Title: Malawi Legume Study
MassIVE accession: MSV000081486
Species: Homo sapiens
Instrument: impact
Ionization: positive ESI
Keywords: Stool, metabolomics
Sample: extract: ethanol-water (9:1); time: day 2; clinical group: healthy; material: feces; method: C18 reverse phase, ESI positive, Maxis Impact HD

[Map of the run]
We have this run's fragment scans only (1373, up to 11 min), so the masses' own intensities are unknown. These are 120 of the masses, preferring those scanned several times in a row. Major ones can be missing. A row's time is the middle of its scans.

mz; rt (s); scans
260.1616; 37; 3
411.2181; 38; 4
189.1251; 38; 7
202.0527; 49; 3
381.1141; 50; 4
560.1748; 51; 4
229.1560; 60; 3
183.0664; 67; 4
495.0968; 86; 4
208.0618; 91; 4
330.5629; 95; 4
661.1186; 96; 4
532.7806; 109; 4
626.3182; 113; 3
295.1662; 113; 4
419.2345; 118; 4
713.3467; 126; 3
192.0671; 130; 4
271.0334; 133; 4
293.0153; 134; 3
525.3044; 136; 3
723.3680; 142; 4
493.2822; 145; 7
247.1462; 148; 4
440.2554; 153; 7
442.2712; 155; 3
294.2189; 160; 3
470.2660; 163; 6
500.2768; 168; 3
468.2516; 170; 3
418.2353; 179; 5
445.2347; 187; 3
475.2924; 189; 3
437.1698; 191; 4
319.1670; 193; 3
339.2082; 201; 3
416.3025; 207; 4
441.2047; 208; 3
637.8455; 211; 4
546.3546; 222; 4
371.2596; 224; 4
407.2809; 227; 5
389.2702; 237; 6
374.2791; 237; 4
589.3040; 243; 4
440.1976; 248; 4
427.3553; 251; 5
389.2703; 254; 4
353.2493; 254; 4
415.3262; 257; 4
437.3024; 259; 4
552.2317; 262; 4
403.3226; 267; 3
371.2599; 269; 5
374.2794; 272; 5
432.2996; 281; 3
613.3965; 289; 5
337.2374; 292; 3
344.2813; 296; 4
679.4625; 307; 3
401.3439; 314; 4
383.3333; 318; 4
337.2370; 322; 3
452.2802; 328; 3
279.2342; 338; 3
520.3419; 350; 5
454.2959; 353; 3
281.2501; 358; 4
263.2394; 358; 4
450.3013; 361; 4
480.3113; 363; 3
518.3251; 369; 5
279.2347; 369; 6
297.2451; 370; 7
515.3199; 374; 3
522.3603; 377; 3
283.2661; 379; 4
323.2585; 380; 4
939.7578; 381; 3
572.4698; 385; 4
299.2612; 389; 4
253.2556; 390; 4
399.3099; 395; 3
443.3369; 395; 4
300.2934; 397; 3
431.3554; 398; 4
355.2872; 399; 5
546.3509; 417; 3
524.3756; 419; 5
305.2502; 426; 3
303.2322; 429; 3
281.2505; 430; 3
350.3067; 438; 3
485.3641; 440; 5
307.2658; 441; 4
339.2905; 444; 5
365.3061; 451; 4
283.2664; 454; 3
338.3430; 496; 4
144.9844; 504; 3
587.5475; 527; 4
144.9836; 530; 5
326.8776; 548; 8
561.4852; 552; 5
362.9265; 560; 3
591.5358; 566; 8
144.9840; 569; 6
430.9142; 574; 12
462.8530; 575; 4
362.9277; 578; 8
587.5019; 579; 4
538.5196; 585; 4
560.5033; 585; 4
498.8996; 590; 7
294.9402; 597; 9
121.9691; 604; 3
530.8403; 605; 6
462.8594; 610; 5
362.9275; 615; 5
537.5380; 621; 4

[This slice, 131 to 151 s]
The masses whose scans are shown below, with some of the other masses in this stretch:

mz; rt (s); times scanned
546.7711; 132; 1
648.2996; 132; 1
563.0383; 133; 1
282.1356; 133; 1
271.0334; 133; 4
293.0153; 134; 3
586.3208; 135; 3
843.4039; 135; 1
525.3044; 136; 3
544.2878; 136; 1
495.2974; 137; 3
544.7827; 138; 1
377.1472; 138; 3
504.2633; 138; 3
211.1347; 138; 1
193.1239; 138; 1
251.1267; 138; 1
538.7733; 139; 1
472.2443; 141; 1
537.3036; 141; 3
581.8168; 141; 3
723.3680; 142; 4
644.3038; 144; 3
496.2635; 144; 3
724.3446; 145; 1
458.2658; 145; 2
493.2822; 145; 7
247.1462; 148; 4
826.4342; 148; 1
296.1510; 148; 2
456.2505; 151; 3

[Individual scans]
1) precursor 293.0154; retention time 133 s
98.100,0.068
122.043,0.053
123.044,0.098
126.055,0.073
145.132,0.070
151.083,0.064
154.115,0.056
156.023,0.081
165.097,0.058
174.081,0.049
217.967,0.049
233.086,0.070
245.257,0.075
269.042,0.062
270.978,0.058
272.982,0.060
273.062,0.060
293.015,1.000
Ion formula probably C9H10N4NaO2S2+. This scan alone may not settle the call.

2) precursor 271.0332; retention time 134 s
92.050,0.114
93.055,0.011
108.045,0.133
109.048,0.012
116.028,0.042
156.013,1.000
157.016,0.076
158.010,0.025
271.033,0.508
Level 2: sulfamethizole | C9H10N4O2S2 | [M+H]+ | Cc1nnc(NS(=O)(=O)c2ccc(N)cc2)s1 A positional isomer or stereoisomer could give the same spectrum. (Benzene and substituted derivatives).
Peak formulas, by exact mass: 271.033: C9H11N4O2S2+ precursor; 158.010: C6H8NS2+; 156.013: C6H6NO2S+ (piece *S(=O)(=O)c1ccc(N)cc1); 116.028: C3H6N3S+; 108.045: C6H6NO+; 92.050: C6H6N+ (piece *c1ccc(N)cc1)

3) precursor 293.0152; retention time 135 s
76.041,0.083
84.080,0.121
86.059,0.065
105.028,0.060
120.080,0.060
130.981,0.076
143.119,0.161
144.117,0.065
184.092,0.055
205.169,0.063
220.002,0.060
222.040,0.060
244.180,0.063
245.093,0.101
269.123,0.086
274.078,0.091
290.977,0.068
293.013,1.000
Appears at about the same time as scan 2, and the two masses fit one molecule, C9H10N4O2S2, as [M+H]+ there and [M+Na]+ here. The ion is then C9H10N4NaO2S2+.

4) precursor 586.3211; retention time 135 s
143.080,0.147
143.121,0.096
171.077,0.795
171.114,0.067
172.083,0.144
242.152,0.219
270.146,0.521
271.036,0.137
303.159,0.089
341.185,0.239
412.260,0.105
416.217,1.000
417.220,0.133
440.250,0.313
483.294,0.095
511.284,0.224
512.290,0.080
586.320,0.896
Ion C25H44N7O9+, likely [M+H]+ of C25H43N7O9; structure open. This scan alone may not settle the call. (p = 0.90).
Peak formulas, by exact mass: 586.320: C25H44N7O9+ precursor; 511.284: C24H39N4O8+ (CH5N3O lost); 483.294: C22H39N6O6+; 242.152: C11H20N3O3+; 172.083: C5H10N5O2+; 171.114: C8H15N2O2+; 171.077: C7H11N2O3+

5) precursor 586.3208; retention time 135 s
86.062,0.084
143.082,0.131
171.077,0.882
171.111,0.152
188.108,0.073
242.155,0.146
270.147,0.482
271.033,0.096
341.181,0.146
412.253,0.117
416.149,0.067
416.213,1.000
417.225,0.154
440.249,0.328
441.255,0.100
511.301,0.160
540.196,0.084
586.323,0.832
Ion C25H44N7O9+, likely [M+H]+ of C25H43N7O9; structure open. (p = 0.89).
Peak formulas, by exact mass: 586.323: C25H44N7O9+ precursor; 416.149: C15H22N5O9+; 188.108: C12H14NO+; 171.077: C7H11N2O3+; 143.082: C6H11N2O2+; 86.062: C4H8NO+

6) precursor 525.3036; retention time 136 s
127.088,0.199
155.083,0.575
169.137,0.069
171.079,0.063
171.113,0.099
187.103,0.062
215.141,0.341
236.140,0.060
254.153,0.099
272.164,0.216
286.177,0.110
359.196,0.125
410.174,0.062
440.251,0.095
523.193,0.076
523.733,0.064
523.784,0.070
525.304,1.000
Tentative formulas, best first: C30H41N2O6+, score 0.13.

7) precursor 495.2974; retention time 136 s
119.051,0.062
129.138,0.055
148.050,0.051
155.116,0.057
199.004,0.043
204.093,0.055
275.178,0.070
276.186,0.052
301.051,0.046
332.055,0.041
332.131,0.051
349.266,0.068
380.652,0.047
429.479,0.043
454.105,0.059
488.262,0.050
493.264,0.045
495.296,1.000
The ion is C28H39N4O4+. This scan alone may not settle the call.

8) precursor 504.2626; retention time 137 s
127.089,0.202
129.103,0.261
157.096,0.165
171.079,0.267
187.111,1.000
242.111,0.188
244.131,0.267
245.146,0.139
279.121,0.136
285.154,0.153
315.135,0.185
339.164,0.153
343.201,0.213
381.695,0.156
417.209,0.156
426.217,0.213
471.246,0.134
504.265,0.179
Neutral losses: C6H6 to 426.217. Low-mass fragments fit 127.089 C6H11N2O+.

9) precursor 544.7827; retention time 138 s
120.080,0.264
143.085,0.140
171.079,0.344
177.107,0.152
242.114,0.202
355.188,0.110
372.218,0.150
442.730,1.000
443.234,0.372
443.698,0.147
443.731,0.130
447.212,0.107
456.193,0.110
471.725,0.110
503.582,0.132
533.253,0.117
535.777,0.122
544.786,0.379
Not annotated.

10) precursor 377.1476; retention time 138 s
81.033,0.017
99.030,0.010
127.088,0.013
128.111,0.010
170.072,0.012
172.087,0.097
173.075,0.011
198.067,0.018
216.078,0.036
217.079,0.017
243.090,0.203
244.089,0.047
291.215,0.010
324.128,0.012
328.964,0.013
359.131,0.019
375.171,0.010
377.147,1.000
[M+H]+ of C17H20N4O6, probably Riboflavin, Cc1cc2nc3c(=O)[nH]c(=O)nc-3n(CC(O)C(O)C(O)CO)c2cc1C. (p = 0.88). Class: Pteridines and derivatives.
Candidates for C17H20N4O6 [M+H]+, with the chance of each: 0.88 Riboflavin, Cc1cc2nc3c(=O)[nH]c(=O)nc-3n(CC(O)C(O)C(O)CO)c2cc1C; 0.12 something else
Peak formulas, by exact mass: 377.147: C17H21N4O6+ precursor; 244.089: C16H10N3+; 216.078: C11H10N3O2+; 198.067: C11H8N3O+; 172.087: C10H10N3+; 170.072: C10H8N3+; 127.088: C6H11N2O+

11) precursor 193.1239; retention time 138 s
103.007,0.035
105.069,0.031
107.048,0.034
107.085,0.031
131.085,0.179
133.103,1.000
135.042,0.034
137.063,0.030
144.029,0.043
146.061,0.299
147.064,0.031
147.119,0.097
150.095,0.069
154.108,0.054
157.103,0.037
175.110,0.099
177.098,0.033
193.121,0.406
The ion is C12H17O2+. (p = 1.00).
Candidates for C12H16O2 [M+H]+, with the chance of each: 0.11 8-tricyclo[5.2.1.02,6]dec-4-enyl acetate, CC(=O)OC1CC2CC1C1C=CCC21; 0.06 3a,4,5,5a,6,7,8,9b-octahydro-3H-benzo[g][1]benzofuran-2-one, O=C1CC2CCC3CCCC=C3C2O1; 0.83 something else
Peak formulas, by exact mass: 147.119: C11H15+ (CH2O2 lost); 133.103: C10H13+ (C2H4O2 lost); 131.085: C10H11+ (C2H6O2 lost)

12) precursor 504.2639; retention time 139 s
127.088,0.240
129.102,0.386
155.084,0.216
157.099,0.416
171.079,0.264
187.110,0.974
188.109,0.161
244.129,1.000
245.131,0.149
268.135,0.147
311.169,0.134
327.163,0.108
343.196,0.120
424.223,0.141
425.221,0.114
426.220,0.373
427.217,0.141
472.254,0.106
Neutral losses: C6H6 to 426.220. Tentative formulas, best first: C28H39KN3O3+, score 0.61. Top candidate: [M+K]+ of C28H39N3O3. Under C28H39KN3O3+: fragments: 427.217 C26H32KN2O+, 425.221 C23H34KN2O3+, 424.223 C26H31KN3+, 311.169 C20H23O3+, 188.109 C12H14NO+, 187.110 C8H15N2O3+, 157.099 C7H13N2O2+, 129.102 C6H13N2O+, 127.088 C6H11N2O+.

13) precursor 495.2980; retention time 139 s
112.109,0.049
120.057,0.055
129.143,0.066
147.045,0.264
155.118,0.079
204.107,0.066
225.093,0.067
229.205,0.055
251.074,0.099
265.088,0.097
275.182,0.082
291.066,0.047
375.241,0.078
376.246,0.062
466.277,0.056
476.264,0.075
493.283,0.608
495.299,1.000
Ion C28H39N4O4+, likely [M+H]+ of C28H38N4O4; structure open. (p = 0.91). Class: Macrolactams. This scan alone may not settle the call.
Candidates for C28H38N4O4 [M+H]+, with the chance of each: 0.08 O=C1CC(c2ccc(O)cc2)NCCCNCCCCN(C(=O)C=Cc2ccc(O)cc2)CCCN1; 0.08 O=C1CC2NCCCNCCCCN(CCCN1)C(=O)CCc1ccc(O)c(c1)Oc1ccc2cc1 (in silico); 0.84 something else
Peak formulas, by exact mass: 495.299: C28H39N4O4+ precursor; 466.277: C27H36N3O4+ (CH3N lost); 275.182: C21H23+; 265.088: C17H13O3+; 251.074: C16H11O3+; 229.205: C11H25N4O+; 225.093: C15H13O2+; 155.118: C8H15N2O+; 147.045: C9H7O2+; 120.057: C6H6N3+

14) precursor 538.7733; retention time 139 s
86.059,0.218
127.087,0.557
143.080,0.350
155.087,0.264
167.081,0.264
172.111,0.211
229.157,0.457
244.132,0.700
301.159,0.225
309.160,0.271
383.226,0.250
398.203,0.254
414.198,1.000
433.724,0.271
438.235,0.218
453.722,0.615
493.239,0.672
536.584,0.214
Low-mass fragments fit 86.059 C4H8NO+.

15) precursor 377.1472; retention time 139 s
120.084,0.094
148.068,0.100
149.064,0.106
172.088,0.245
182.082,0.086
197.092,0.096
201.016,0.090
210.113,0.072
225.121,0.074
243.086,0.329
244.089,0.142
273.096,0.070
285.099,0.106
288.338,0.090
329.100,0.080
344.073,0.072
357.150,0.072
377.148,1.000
Tentatively Riboflavin, Cc1cc2nc3c(=O)[nH]c(=O)nc-3n(CC(O)C(O)C(O)CO)c2cc1C (C17H20N4O6, [M+H]+). (p = 0.56). Class: Pteridines and derivatives.
Candidates for C17H20N4O6 [M+H]+, with the chance of each: 0.56 Riboflavin, Cc1cc2nc3c(=O)[nH]c(=O)nc-3n(CC(O)C(O)C(O)CO)c2cc1C; 0.09 Cc1ccc2c(nc3c(=O)[nH]c(=O)nc-3n2CC(O)C(O)C(O)CO)c1C; 0.35 something else
Peak formulas, by exact mass: 377.148: C17H21N4O6+ precursor; 285.099: C14H13N4O3+ (C3H8O3 lost); 243.086: C11H15O6+; 210.113: C11H16NO3+; 201.016: C6H5N2O6+; 197.092: C9H13N2O3+; 182.082: C9H12NO3+; 172.088: C10H10N3+

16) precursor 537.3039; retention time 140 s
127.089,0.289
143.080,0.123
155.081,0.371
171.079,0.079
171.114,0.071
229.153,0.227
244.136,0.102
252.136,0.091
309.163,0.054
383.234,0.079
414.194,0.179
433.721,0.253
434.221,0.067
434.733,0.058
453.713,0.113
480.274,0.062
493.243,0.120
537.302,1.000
Low-mass fragments fit 127.089 C6H11N2O+.

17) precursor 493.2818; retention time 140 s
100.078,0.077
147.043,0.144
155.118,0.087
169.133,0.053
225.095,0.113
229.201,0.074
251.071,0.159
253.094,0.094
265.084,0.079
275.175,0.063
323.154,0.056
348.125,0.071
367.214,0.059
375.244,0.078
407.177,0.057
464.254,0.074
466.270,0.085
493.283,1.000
Ion C28H37N4O4+, likely [M+H]+ of C28H36N4O4; structure open. This scan alone may not settle the call. (p = 0.87).
Candidates for C28H36N4O4 [M+H]+, with the chance of each: 0.22 O=C1C2c3cc(ccc3OC2c2ccc(O)cc2)C2CC(O)=NCCCN1CCCCNCCCN2; 0.12 O=C1CC2NCCCNCCCCN(CCCN1)C(=O)C=Cc1ccc(O)c(c1)Oc1ccc2cc1; 0.12 O=C1CC2NCCCNCCCCN(CCCN1)C(=O)C1c3c(cccc32)OC1c1ccc(O)cc1; 0.54 something else
Peak formulas, by exact mass: 493.283: C28H37N4O4+ precursor; 466.270: C27H36N3O4+ (HCN lost); 464.254: C27H34N3O4+ (CH3N lost); 407.177: C22H23N4O4+ (C6H14 lost); 367.214: C21H27N4O2+; 348.125: C21H18NO4+; 323.154: C18H19N4O2+; 253.094: C10H13N4O4+; 251.071: C16H11O3+; 229.201: C11H25N4O+; 225.095: C15H13O2+; 169.133: C9H17N2O+; 155.118: C8H15N2O+; 100.078: C5H10NO+

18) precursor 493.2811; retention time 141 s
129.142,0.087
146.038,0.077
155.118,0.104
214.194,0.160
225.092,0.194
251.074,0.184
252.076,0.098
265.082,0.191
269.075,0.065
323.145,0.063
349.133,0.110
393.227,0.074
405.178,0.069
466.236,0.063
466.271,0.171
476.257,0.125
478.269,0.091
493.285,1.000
Ion C28H37N4O4+, likely [M+H]+ of C28H36N4O4; structure open. This scan alone may not settle the call. (p = 0.84).
Candidates for C28H36N4O4 [M+H]+, with the chance of each: 0.22 O=C1C2c3cc(ccc3OC2c2ccc(O)cc2)C2CC(O)=NCCCN1CCCCNCCCN2; 0.12 O=C1CC2NCCCNCCCCN(CCCN1)C(=O)C=Cc1ccc(O)c(c1)Oc1ccc2cc1; 0.12 O=C1CC2NCCCNCCCCN(CCCN1)C(=O)C1c3c(cccc32)OC1c1ccc(O)cc1; 0.54 something else
Peak formulas, by exact mass: 493.285: C28H37N4O4+ precursor; 476.257: C28H34N3O4+ (NH3 lost); 466.271: C27H36N3O4+ (HCN lost); 393.227: C23H29N4O2+; 349.133: C19H17N4O3+; 323.145: C19H19N2O3+; 252.076: C14H10N3O2+; 251.074: C16H11O3+; 225.092: C15H13O2+; 214.194: C11H24N3O+; 155.118: C8H15N2O+

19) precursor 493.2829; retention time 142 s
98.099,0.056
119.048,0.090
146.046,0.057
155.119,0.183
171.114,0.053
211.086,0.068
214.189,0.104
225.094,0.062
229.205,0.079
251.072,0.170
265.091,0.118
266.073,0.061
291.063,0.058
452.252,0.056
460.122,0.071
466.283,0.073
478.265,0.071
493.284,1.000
Tentatively O=C1C2c3cc(ccc3OC2c2ccc(O)cc2)C2CC(O)=NCCCN1CCCCNCCCN2 or a related isomer (C28H36N4O4, [M+H]+). This scan alone may not settle the call. (p = 0.51).
Candidates for C28H36N4O4 [M+H]+, with the chance of each: 0.34 O=C1C2c3cc(ccc3OC2c2ccc(O)cc2)C2CC(O)=NCCCN1CCCCNCCCN2; 0.10 O=C1CC2NCCCNCCCCN(CCCN1)C(=O)C1c3c(cccc32)OC1c1ccc(O)cc1; 0.05 O=C1CC2NCCCNCCCCN(CCCN1)C(=O)C=Cc1ccc(O)c(c1)Oc1ccc2cc1; 0.51 something else
Peak formulas, by exact mass: 493.284: C28H37N4O4+ precursor; 251.072: C16H11O3+; 229.205: C11H25N4O+; 225.094: C15H13O2+; 171.114: C8H15N2O2+; 155.119: C8H15N2O+; 146.046: C5H8NO4+; 119.048: C3H7N2O3+; 98.099: C6H12N+

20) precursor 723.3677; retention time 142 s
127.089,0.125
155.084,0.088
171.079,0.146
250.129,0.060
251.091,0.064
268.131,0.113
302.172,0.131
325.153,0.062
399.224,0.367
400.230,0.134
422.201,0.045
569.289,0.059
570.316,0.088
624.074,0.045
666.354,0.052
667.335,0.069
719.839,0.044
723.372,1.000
Low-mass fragments fit 127.089 C6H11N2O+. Tentative formulas, best first: C39H47N8O6+, score 0.33.

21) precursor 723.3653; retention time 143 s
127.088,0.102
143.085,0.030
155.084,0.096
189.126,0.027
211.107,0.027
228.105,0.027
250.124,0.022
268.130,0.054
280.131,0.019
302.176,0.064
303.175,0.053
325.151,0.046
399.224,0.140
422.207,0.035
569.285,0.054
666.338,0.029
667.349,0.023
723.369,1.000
Unknown.

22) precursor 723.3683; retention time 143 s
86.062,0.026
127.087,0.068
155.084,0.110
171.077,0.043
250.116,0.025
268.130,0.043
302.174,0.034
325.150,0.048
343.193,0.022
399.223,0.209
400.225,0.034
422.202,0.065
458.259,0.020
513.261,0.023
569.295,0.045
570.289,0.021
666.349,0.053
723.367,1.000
Low-mass fragments fit 86.062 C4H8NO+.

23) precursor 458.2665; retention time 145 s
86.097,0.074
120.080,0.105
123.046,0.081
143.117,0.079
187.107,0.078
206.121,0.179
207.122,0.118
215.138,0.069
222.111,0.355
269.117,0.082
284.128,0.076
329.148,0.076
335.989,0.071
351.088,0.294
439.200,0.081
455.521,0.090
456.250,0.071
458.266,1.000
Ion formula probably C25H36N3O5+. This scan alone may not settle the call.

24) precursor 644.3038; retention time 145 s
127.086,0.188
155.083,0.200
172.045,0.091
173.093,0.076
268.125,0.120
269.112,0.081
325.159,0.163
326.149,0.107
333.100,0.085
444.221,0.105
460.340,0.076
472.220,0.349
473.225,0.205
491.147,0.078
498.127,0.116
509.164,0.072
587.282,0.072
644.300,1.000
Unassigned.

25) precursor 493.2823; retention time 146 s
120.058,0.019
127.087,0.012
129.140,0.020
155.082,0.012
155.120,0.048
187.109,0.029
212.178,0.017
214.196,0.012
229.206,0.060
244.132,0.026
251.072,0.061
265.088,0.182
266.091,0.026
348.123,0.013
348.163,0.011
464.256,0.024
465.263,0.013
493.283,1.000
Ion C28H37N4O4+, likely [M+H]+ of C28H36N4O4; structure open. (p = 0.89).
Candidates for C28H36N4O4 [M+H]+, with the chance of each: 0.27 O=C1C2c3cc(ccc3OC2c2ccc(O)cc2)C2CC(O)=NCCCN1CCCCNCCCN2; 0.15 O=C1CC2NCCCNCCCCN(CCCN1)C(=O)C=Cc1ccc(O)c(c1)Oc1ccc2cc1; 0.14 O=C1CC2NCCCNCCCCN(CCCN1)C(=O)C1c3c(cccc32)OC1c1ccc(O)cc1; 0.44 something else
Peak formulas, by exact mass: 493.283: C28H37N4O4+ precursor; 464.256: C27H34N3O4+ (CH3N lost); 348.163: C22H22NO3+; 348.123: C21H18NO4+; 265.088: C17H13O3+; 251.072: C16H11O3+; 229.206: C11H25N4O+; 212.178: C11H22N3O+; 187.109: C8H15N2O3+; 155.120: C8H15N2O+; 155.082: C7H11N2O2+; 129.140: C7H17N2+; 127.087: C6H11N2O+

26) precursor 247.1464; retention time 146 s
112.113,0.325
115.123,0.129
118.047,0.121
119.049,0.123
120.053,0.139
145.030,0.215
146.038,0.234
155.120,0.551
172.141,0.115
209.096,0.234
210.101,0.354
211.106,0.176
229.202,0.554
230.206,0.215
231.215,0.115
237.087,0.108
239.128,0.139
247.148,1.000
Ion formula probably C14H19N2O2+. This scan alone may not settle the call.

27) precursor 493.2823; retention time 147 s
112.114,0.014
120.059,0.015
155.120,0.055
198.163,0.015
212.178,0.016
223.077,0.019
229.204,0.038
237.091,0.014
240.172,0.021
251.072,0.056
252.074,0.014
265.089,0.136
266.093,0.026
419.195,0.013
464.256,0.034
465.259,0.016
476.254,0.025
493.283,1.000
Ion C28H37N4O4+, likely [M+H]+ of C28H36N4O4; structure open. (p = 0.91).
Candidates for C28H36N4O4 [M+H]+, with the chance of each: 0.27 O=C1C2c3cc(ccc3OC2c2ccc(O)cc2)C2CC(O)=NCCCN1CCCCNCCCN2; 0.15 O=C1CC2NCCCNCCCCN(CCCN1)C(=O)C=Cc1ccc(O)c(c1)Oc1ccc2cc1; 0.14 O=C1CC2NCCCNCCCCN(CCCN1)C(=O)C1c3c(cccc32)OC1c1ccc(O)cc1; 0.44 something else
Peak formulas, by exact mass: 493.283: C28H37N4O4+ precursor; 476.254: C28H34N3O4+ (NH3 lost); 464.256: C27H34N3O4+ (CH3N lost); 419.195: C25H27N2O4+ (C3H10N2 lost); 265.089: C17H13O3+; 251.072: C16H11O3+; 240.172: C12H22N3O2+; 229.204: C11H25N4O+; 223.077: C15H11O2+; 212.178: C11H22N3O+; 155.120: C8H15N2O+; 112.114: C7H14N+

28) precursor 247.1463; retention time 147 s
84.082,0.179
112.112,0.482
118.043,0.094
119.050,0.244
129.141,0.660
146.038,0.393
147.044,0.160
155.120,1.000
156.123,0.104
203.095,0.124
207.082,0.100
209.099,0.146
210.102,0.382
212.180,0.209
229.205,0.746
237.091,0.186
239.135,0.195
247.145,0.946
Ion formula probably C14H19N2O2+. This scan alone may not settle the call.

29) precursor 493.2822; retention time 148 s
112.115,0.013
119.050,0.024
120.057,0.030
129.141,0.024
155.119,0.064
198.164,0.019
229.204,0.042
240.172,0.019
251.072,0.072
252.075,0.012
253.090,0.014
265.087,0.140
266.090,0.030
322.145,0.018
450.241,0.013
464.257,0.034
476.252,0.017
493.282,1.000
Ion C28H37N4O4+, likely [M+H]+ of C28H36N4O4; structure open. (p = 0.92).
Candidates for C28H36N4O4 [M+H]+, with the chance of each: 0.27 O=C1C2c3cc(ccc3OC2c2ccc(O)cc2)C2CC(O)=NCCCN1CCCCNCCCN2; 0.15 O=C1CC2NCCCNCCCCN(CCCN1)C(=O)C=Cc1ccc(O)c(c1)Oc1ccc2cc1; 0.14 O=C1CC2NCCCNCCCCN(CCCN1)C(=O)C1c3c(cccc32)OC1c1ccc(O)cc1; 0.44 something else
Peak formulas, by exact mass: 493.282: C28H37N4O4+ precursor; 464.257: C27H34N3O4+ (CH3N lost); 450.241: C26H32N3O4+ (C2H5N lost); 322.145: C20H20NO3+; 265.087: C17H13O3+; 251.072: C16H11O3+; 240.172: C12H22N3O2+; 229.204: C11H25N4O+; 155.119: C8H15N2O+; 129.141: C7H17N2+; 120.057: C6H6N3+; 119.050: C8H7O+; 112.115: C7H14N+

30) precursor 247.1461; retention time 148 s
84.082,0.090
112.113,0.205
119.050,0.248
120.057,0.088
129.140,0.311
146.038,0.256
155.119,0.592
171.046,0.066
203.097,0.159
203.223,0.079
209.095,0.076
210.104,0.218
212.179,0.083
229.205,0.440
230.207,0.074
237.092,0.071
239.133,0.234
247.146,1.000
Ion formula probably C14H19N2O2+. This scan alone may not settle the call.

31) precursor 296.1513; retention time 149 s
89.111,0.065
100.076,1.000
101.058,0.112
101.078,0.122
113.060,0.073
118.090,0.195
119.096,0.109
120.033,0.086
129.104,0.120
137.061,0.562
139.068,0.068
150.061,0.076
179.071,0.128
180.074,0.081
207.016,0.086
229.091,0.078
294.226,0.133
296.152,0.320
Ion C15H22NO5+, likely [M+H]+ of C15H21NO5; structure open. (p = 0.79).
Peak formulas, by exact mass: 296.152: C15H22NO5+ precursor; 179.071: C10H11O3+; 137.061: C8H9O2+; 113.060: C6H9O2+; 100.076: C5H10NO+

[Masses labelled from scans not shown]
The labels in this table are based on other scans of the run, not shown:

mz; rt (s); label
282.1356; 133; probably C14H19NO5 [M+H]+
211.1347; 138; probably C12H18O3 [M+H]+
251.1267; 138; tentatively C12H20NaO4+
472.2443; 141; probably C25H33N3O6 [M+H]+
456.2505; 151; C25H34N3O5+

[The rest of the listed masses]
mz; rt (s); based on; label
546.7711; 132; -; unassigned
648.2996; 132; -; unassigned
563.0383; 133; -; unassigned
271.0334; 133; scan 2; putatively sulfamethizole, C9H10N4O2S2 [M+H]+, often an added standard
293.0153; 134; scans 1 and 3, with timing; probably [M+Na]+ of the molecule that gives 271.0334 (putatively sulfamethizole), often an added standard
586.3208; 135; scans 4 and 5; probably C25H43N7O9 [M+H]+
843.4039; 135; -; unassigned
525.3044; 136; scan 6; unassigned
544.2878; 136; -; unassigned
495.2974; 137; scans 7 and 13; probably C28H38N4O4 [M+H]+
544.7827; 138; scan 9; unassigned
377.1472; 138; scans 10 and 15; likely Riboflavin, C17H20N4O6 [M+H]+
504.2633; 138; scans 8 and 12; unassigned
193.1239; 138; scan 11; C12H17O2+
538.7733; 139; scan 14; unassigned
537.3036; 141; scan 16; unassigned
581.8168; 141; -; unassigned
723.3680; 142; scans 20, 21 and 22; unassigned
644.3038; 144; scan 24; unassigned
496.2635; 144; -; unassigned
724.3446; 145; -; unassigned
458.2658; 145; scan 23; tentatively C25H36N3O5+
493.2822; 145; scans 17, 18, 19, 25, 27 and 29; tentatively O=C1C2c3cc(ccc3OC2c2ccc(O)cc2)C2CC(O)=NCCCN1CCCCNCCCN2 or an isomer, C28H36N4O4 [M+H]+
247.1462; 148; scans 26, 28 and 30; tentatively C14H19N2O2+
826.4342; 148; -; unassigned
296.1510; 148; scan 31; probably C15H21NO5 [M+H]+

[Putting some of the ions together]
- At 133 s, 2 masses probably come from one molecule, putatively sulfamethizole (C9H10N4O2S2), often an added standard: 271.0334 [M+H]+ and 293.0153 [M+Na]+.